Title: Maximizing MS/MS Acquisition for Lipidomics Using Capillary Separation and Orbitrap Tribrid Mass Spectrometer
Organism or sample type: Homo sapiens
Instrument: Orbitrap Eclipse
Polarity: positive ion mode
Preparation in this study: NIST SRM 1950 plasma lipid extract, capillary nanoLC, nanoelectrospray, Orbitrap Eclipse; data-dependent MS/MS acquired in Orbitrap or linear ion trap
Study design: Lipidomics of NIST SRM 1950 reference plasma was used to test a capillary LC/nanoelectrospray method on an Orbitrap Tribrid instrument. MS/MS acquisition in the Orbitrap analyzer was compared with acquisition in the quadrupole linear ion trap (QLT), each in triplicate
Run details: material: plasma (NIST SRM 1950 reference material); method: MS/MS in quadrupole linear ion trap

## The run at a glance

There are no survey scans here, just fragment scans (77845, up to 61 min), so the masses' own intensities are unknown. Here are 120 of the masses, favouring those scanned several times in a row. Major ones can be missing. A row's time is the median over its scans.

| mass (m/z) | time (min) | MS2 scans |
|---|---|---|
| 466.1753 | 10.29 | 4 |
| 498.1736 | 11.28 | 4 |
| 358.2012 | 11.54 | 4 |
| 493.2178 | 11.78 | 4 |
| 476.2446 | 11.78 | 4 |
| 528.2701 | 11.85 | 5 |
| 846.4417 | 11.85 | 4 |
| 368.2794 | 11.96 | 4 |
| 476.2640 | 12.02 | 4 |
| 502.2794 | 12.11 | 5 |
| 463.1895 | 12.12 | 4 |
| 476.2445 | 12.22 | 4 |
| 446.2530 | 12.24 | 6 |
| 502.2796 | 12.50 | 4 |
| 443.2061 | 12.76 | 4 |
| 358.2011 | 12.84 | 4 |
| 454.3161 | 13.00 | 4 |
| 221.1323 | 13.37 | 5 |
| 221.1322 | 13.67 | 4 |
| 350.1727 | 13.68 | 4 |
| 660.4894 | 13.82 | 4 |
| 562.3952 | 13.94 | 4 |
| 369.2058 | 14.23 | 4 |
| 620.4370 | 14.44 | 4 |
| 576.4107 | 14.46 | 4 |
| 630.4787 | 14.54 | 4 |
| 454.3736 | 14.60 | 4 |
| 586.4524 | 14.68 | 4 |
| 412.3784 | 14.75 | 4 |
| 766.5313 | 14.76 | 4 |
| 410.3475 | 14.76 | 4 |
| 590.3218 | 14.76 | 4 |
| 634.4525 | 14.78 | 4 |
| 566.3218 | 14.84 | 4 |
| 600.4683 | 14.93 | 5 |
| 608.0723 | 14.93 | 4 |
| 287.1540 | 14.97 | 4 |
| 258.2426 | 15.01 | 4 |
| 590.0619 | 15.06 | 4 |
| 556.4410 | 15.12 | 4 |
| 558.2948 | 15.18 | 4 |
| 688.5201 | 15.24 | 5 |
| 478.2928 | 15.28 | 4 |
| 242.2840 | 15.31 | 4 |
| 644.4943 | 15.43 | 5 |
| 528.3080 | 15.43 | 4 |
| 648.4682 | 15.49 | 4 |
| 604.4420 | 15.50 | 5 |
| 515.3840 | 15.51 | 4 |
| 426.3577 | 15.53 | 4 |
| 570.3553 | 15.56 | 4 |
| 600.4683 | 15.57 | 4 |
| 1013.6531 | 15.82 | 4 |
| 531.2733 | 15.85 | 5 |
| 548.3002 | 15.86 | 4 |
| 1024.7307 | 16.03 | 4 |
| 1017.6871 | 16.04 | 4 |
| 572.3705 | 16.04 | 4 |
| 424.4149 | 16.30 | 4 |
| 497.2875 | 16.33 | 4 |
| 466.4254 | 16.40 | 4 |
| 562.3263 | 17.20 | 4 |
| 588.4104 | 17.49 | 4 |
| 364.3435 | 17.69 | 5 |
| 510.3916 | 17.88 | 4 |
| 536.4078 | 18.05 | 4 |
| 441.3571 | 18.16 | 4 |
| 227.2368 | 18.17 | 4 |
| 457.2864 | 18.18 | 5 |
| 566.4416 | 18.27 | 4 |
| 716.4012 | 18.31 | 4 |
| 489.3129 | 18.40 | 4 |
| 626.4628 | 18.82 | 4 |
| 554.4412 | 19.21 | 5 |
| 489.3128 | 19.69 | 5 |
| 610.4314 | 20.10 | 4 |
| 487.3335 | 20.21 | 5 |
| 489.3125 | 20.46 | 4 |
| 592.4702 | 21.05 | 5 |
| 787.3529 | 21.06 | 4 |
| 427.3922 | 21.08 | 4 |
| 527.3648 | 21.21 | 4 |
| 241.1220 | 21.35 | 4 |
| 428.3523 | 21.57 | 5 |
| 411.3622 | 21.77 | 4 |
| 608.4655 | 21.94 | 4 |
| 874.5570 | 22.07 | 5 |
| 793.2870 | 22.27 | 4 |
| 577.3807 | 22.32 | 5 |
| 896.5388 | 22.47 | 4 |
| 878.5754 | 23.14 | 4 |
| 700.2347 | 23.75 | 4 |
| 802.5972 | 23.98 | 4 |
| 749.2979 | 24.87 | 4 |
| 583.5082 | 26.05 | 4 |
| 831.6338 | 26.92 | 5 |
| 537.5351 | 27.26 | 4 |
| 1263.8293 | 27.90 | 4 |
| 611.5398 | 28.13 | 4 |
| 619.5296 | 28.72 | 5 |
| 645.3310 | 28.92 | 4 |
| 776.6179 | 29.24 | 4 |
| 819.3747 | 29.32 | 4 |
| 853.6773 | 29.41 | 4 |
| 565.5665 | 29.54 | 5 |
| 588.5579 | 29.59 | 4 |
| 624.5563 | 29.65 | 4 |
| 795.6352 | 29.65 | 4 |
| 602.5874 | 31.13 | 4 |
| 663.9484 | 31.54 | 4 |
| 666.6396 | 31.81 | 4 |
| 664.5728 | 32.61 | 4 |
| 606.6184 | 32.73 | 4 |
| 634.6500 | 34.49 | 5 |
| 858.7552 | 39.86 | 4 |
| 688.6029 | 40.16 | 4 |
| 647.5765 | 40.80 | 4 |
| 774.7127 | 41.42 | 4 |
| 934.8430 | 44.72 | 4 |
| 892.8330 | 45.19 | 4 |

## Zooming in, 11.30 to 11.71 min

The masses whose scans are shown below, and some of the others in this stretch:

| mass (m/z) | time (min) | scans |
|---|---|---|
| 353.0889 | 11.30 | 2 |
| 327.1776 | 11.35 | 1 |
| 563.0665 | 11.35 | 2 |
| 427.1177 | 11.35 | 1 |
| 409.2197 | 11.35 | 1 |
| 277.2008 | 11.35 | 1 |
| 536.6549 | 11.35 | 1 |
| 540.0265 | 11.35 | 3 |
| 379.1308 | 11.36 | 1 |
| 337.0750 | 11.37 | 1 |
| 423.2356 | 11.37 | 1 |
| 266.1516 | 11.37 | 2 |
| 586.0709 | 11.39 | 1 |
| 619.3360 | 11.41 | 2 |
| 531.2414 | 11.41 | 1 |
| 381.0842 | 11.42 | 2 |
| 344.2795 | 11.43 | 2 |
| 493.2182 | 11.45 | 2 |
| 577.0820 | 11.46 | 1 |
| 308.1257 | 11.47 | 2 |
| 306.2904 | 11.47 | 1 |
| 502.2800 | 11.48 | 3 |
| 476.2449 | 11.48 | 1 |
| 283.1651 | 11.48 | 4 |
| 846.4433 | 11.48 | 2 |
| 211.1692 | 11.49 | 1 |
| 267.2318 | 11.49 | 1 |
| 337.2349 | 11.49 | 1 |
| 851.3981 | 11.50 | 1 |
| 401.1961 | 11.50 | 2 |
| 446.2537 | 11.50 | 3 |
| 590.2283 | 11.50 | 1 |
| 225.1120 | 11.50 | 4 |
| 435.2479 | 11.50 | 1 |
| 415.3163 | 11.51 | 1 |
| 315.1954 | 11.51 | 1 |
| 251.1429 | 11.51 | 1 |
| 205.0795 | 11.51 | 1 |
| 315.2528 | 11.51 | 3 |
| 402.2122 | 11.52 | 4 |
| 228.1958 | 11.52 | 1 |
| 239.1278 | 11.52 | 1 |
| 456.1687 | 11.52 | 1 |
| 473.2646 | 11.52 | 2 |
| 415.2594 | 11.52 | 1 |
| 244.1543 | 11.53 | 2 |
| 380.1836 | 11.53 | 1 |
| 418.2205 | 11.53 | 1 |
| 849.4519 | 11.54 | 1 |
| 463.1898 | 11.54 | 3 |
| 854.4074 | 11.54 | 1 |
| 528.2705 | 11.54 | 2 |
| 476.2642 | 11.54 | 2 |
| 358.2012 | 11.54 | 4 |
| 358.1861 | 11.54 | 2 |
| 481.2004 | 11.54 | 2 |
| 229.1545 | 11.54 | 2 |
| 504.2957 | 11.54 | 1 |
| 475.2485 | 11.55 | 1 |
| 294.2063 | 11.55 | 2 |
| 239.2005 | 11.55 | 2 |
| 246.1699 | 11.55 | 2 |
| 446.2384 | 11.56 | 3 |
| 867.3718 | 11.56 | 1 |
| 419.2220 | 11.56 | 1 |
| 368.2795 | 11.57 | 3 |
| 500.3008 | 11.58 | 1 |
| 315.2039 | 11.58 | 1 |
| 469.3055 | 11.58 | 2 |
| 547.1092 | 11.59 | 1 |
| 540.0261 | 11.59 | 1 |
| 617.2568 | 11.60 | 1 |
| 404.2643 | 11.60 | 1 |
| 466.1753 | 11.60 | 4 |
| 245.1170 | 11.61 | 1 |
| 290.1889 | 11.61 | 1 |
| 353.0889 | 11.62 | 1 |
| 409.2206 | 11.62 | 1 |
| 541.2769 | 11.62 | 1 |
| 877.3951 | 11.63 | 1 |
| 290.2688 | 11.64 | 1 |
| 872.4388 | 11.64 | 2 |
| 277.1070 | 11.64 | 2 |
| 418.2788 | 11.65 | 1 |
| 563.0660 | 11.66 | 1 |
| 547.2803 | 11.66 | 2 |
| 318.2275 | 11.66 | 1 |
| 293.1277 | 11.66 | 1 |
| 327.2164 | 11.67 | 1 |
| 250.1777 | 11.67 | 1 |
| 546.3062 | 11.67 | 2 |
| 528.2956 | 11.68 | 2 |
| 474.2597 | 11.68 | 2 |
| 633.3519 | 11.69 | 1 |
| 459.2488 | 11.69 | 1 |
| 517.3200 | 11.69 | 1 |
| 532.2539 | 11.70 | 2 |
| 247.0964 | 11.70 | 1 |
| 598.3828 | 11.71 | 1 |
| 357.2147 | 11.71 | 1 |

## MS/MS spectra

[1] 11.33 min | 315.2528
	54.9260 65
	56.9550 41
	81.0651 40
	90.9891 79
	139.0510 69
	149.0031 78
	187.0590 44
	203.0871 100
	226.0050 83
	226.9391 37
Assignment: Tentative composition C18H35O4+. This scan alone may not settle the call. Much of the strong signal is not assigned to this ion.

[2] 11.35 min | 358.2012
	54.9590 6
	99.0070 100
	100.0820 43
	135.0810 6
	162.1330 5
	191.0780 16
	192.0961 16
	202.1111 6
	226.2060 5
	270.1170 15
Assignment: Tentative composition C21H28NO4+. Estimated probability 0.85.
Peaks:
  135.0810 C9H11O+
  99.0070 C4H3O3+

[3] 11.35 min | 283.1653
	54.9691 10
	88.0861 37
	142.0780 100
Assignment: Tentative composition C14H23N2O4+. This scan alone may not settle the call. Estimated probability 0.73.
Peaks:
  142.0780 C11H10+•
Ranked candidates for C7H11NO2 [2M+H]+:
  1-morpholin-4-ylprop-2-en-1-one, C=CC(=O)N1CCOCC1 0.24
  other 0.76

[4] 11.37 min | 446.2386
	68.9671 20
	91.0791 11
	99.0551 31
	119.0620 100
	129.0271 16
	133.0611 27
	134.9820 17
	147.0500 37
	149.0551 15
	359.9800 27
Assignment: Tentative composition C21H36NO9+. This scan alone may not settle the call. Much of the strong signal is not assigned to this ion.

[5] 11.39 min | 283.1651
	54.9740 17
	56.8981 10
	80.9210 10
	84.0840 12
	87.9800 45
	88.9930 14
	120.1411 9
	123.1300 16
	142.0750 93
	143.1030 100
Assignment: Tentative composition C14H23N2O4+. This scan alone may not settle the call.

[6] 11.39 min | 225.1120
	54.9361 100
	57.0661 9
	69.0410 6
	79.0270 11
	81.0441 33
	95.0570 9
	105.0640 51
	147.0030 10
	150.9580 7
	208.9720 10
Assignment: The ion is C12H17O4+. This scan alone may not settle the call.

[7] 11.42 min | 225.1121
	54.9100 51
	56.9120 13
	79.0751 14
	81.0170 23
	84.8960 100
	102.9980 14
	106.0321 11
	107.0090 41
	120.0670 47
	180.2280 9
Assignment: The ion is C12H17O4+. This scan alone may not settle the call. Much of the strong signal is not assigned to this ion.

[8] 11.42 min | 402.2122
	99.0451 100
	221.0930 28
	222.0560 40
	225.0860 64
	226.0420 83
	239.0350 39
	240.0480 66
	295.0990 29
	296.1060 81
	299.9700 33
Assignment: Likely siloxane background ion. This scan alone may not settle the call. Estimated probability 0.93.

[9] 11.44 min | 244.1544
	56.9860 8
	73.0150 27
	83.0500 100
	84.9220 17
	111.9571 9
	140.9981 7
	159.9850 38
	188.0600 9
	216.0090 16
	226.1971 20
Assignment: Tentative composition C12H22NO4+.

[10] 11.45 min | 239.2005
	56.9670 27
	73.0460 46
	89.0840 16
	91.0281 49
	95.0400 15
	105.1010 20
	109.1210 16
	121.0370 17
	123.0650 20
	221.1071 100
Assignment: Tentative composition C15H27O2+. Much of the strong signal is not assigned to this ion.

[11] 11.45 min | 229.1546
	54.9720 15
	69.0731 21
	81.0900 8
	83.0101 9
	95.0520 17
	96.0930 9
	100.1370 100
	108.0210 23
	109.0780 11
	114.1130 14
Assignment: Tentative composition C11H21N2O3+. This scan alone may not settle the call. Much of the strong signal is not assigned to this ion.

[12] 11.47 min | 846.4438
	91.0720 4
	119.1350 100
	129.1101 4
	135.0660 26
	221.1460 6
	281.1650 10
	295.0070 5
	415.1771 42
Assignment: Tentative composition C48H64NO12+. Another ion of the same compound would help confirm this. Much of the strong signal is not assigned to this ion.

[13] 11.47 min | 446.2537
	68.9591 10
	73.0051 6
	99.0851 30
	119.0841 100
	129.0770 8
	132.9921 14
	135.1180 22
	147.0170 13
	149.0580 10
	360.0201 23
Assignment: The ion is C25H36NO6+. This scan alone may not settle the call.

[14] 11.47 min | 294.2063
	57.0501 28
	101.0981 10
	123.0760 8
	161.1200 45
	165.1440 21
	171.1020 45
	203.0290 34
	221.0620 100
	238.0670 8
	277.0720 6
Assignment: Tentative composition C17H28NO3+. Much of the strong signal is not assigned to this ion.

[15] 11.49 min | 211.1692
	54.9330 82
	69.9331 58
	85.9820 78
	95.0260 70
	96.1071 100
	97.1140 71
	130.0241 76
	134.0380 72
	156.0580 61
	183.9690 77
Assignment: Tentative composition C13H23O2+. Much of the strong signal is not assigned to this ion.

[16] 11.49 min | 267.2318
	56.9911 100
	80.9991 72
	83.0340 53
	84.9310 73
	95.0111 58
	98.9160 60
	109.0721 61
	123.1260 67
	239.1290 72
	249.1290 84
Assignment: Tentative composition C17H31O2+. Much of the strong signal is not assigned to this ion.

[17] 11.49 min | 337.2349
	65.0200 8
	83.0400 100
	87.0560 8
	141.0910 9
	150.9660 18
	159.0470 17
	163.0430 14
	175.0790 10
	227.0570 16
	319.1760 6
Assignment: Tentative composition C18H34NaO4+. Another ion of the same compound would help confirm this. Much of the strong signal is not assigned to this ion.

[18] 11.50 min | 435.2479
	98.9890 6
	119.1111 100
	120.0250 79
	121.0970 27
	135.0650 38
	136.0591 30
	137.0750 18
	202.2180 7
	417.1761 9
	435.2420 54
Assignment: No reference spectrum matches. No confident formula.

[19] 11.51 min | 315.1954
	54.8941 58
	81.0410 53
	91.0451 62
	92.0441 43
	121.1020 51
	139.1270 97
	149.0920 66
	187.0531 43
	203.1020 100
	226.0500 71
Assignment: Tentative composition C20H27O3+. Much of the strong signal is not assigned to this ion.

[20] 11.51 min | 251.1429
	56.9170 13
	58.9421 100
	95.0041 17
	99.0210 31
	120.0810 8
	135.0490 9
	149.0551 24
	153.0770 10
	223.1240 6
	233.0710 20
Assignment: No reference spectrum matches. No confident formula.

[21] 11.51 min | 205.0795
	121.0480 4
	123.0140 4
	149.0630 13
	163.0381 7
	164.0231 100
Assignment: Tentative composition C11H13N2S+. This scan alone may not settle the call. Much of the strong signal is not assigned to this ion.

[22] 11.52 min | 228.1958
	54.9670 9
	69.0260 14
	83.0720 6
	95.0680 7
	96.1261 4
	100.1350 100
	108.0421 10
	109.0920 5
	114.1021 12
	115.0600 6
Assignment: Tentative composition C13H26NO2+. Much of the strong signal is not assigned to this ion.

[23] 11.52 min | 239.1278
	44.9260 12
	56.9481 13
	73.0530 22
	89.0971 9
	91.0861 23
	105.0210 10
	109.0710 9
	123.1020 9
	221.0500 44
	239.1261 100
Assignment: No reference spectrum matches. No confident formula.

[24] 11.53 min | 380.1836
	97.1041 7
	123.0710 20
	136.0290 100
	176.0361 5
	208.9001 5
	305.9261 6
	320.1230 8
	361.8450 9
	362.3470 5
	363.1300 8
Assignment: The ion is C21H27NNaO4+. Another ion of the same compound would help confirm this.

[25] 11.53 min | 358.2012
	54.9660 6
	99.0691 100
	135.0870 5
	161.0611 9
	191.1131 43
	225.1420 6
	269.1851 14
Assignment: Tentative composition C21H28NO4+.

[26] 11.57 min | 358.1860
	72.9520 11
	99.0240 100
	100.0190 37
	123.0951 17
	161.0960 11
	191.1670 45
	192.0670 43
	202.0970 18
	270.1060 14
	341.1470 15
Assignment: The ion is C17H28NO7+. This scan alone may not settle the call.

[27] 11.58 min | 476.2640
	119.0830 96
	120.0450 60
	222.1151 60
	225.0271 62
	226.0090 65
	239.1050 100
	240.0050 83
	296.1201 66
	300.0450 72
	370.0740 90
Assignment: Tentative composition C26H38NO7+. Much of the strong signal is not assigned to this ion.

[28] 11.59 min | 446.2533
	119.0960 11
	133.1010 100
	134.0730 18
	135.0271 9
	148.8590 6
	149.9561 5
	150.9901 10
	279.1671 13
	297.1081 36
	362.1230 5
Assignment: Likely formula C25H32O6 ([M+NH4]+, ion C25H36NO6+). This scan alone may not settle the call. Estimated probability 0.80.
Peaks:
  134.0730 C9H10O+•
  133.1010 C10H13+
Ranked candidates for C25H32O6 [M+NH4]+:
  Cc1ccc(C2OC(C(O)CO)C3OC(c4ccc(C)c(C)c4)OC(C)C3O2)cc1C 0.11
  Cc1ccc(C2OC3COC(c4ccc(C(C)C)cc4)OC3C(C(O)CO)O2)cc1C 0.07
  Cc1ccc(C2OCC3OC(c4ccc(C(C)C)cc4)OC(C(O)CO)C3O2)cc1C 0.04
  other 0.78

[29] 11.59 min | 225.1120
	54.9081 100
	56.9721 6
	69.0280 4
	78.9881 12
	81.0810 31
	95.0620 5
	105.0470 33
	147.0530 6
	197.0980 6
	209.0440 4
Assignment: The ion is C12H17O4+. This scan alone may not settle the call.

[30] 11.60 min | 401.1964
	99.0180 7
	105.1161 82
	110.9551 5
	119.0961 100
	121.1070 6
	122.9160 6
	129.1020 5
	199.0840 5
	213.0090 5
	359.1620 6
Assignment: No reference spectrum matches. No confident formula.

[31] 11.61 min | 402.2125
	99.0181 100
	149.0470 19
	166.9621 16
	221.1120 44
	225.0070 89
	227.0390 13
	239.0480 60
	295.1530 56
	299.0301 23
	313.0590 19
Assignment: Likely siloxane background ion. This scan alone may not settle the call. Estimated probability 0.93.

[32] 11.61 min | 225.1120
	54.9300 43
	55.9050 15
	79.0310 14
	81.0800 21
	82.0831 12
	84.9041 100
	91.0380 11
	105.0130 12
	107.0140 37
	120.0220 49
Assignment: The ion is C12H17O4+. This scan alone may not settle the call. Much of the strong signal is not assigned to this ion.

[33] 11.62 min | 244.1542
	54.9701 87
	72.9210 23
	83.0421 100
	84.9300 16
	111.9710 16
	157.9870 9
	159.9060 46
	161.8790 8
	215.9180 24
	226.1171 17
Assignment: Tentative composition C12H22NO4+. This scan alone may not settle the call. Much of the strong signal is not assigned to this ion.

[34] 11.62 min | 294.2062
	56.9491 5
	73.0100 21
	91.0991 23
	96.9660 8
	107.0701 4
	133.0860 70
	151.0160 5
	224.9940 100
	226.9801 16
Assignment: Tentative composition C17H28NO3+. Much of the strong signal is not assigned to this ion.

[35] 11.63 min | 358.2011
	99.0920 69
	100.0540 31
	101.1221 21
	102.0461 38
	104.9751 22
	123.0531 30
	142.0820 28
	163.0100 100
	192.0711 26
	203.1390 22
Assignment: The ion is C21H28NO4+. This scan alone may not settle the call. Much of the strong signal is not assigned to this ion.

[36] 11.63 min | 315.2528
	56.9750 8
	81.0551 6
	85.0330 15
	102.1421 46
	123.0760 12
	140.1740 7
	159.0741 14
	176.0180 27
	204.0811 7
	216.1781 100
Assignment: Tentative composition C18H35O4+. This scan alone may not settle the call. Much of the strong signal is not assigned to this ion.

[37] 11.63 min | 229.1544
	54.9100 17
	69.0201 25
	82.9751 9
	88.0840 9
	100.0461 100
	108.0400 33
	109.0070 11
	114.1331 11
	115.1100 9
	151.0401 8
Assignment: Tentative composition C11H21N2O3+. This scan alone may not settle the call.

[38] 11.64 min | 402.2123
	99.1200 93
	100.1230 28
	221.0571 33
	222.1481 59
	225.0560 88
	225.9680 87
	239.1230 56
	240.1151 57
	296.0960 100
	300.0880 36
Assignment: Likely siloxane background ion. This scan alone may not settle the call. Estimated probability 0.93.

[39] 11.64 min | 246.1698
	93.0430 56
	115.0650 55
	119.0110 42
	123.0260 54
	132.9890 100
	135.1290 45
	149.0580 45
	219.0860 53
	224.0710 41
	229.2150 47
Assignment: Tentative composition C12H24NO4+. This scan alone may not settle the call. Much of the strong signal is not assigned to this ion.

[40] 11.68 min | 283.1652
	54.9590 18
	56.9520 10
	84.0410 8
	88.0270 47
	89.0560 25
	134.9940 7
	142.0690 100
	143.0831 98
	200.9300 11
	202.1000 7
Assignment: Tentative composition C14H23N2O4+. This scan alone may not settle the call. Much of the strong signal is not assigned to this ion.

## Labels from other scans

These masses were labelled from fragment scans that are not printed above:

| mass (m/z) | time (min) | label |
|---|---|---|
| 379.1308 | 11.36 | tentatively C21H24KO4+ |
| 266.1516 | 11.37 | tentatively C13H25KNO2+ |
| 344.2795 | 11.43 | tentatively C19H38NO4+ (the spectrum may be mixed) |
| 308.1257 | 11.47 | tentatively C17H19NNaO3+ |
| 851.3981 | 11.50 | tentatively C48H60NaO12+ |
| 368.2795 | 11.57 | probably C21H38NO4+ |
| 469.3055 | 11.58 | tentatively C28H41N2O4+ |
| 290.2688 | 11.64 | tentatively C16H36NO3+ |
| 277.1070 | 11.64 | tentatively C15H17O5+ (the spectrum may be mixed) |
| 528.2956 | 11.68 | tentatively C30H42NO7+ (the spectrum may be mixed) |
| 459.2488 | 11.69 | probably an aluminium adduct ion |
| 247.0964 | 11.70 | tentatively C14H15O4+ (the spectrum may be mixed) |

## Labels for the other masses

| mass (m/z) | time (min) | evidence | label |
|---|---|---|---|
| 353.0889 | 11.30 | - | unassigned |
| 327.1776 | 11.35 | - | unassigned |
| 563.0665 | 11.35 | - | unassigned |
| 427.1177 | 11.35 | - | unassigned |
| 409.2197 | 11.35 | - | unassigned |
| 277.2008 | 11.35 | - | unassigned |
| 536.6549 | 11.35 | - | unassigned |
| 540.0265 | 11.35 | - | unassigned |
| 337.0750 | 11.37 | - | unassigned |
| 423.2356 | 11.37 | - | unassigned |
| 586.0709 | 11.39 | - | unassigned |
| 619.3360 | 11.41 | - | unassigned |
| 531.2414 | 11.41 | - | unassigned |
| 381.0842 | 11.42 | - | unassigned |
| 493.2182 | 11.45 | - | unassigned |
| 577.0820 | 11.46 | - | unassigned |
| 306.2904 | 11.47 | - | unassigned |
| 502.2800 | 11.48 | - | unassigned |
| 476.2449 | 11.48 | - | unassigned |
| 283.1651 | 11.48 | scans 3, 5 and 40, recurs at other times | tentatively C14H23N2O4+ (perhaps background, or a peak's tail) |
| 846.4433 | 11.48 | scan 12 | tentatively C48H64NO12+ (the spectrum may be mixed) |
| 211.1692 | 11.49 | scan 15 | tentatively C13H23O2+ (the spectrum may be mixed) |
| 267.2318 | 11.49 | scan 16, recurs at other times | tentatively C17H31O2+ (the spectrum may be mixed) (perhaps background, or a peak's tail) |
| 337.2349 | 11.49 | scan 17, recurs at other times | tentatively C18H34NaO4+ (the spectrum may be mixed) (perhaps background, or a peak's tail) |
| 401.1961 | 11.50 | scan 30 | unassigned |
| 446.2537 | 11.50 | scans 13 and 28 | probably C25H32O6 [M+NH4]+ |
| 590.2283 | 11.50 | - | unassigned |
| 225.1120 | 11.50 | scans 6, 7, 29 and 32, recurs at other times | probably C12H17O4+ (perhaps background, or a peak's tail) |
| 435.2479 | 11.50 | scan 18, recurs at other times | unassigned (perhaps background, or a peak's tail) |
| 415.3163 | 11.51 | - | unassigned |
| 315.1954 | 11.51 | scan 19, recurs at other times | tentatively C20H27O3+ (the spectrum may be mixed) (perhaps background, or a peak's tail) |
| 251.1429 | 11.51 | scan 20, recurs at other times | unassigned (perhaps background, or a peak's tail) |
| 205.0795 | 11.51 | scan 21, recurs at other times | tentatively C11H13N2S+ (the spectrum may be mixed) (perhaps background, or a peak's tail) |
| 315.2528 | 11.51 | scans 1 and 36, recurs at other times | tentatively C18H35O4+ (the spectrum may be mixed) (perhaps background, or a peak's tail) |
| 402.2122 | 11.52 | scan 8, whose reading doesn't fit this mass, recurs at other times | unassigned (perhaps background, or a peak's tail) |
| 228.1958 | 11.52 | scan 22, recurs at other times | tentatively C13H26NO2+ (the spectrum may be mixed) (perhaps background, or a peak's tail) |
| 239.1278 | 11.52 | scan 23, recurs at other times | unassigned (perhaps background, or a peak's tail) |
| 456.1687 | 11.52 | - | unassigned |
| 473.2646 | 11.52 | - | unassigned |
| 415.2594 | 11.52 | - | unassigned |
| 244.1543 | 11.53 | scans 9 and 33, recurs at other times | tentatively C12H22NO4+ (perhaps background, or a peak's tail) |
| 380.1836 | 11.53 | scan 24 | probably C21H27NNaO4+ |
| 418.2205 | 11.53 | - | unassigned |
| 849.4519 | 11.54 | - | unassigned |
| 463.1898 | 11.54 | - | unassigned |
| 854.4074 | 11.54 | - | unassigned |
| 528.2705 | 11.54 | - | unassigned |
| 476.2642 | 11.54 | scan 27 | tentatively C26H38NO7+ (the spectrum may be mixed) |
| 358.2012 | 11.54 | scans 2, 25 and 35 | tentatively C21H28NO4+ |
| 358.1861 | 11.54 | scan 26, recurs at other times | probably C17H28NO7+ (perhaps background, or a peak's tail) |
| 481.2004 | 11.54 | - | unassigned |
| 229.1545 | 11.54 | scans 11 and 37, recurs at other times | tentatively C11H21N2O3+ (the spectrum may be mixed) (perhaps background, or a peak's tail) |
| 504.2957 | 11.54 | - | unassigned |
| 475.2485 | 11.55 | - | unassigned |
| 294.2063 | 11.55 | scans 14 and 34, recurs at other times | tentatively C17H28NO3+ (the spectrum may be mixed) (perhaps background, or a peak's tail) |
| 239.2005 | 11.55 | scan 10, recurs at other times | tentatively C15H27O2+ (the spectrum may be mixed) (perhaps background, or a peak's tail) |
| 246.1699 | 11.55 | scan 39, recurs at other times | tentatively C12H24NO4+ (the spectrum may be mixed) (perhaps background, or a peak's tail) |
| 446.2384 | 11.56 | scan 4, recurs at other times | tentatively C21H36NO9+ (the spectrum may be mixed) (perhaps background, or a peak's tail) |
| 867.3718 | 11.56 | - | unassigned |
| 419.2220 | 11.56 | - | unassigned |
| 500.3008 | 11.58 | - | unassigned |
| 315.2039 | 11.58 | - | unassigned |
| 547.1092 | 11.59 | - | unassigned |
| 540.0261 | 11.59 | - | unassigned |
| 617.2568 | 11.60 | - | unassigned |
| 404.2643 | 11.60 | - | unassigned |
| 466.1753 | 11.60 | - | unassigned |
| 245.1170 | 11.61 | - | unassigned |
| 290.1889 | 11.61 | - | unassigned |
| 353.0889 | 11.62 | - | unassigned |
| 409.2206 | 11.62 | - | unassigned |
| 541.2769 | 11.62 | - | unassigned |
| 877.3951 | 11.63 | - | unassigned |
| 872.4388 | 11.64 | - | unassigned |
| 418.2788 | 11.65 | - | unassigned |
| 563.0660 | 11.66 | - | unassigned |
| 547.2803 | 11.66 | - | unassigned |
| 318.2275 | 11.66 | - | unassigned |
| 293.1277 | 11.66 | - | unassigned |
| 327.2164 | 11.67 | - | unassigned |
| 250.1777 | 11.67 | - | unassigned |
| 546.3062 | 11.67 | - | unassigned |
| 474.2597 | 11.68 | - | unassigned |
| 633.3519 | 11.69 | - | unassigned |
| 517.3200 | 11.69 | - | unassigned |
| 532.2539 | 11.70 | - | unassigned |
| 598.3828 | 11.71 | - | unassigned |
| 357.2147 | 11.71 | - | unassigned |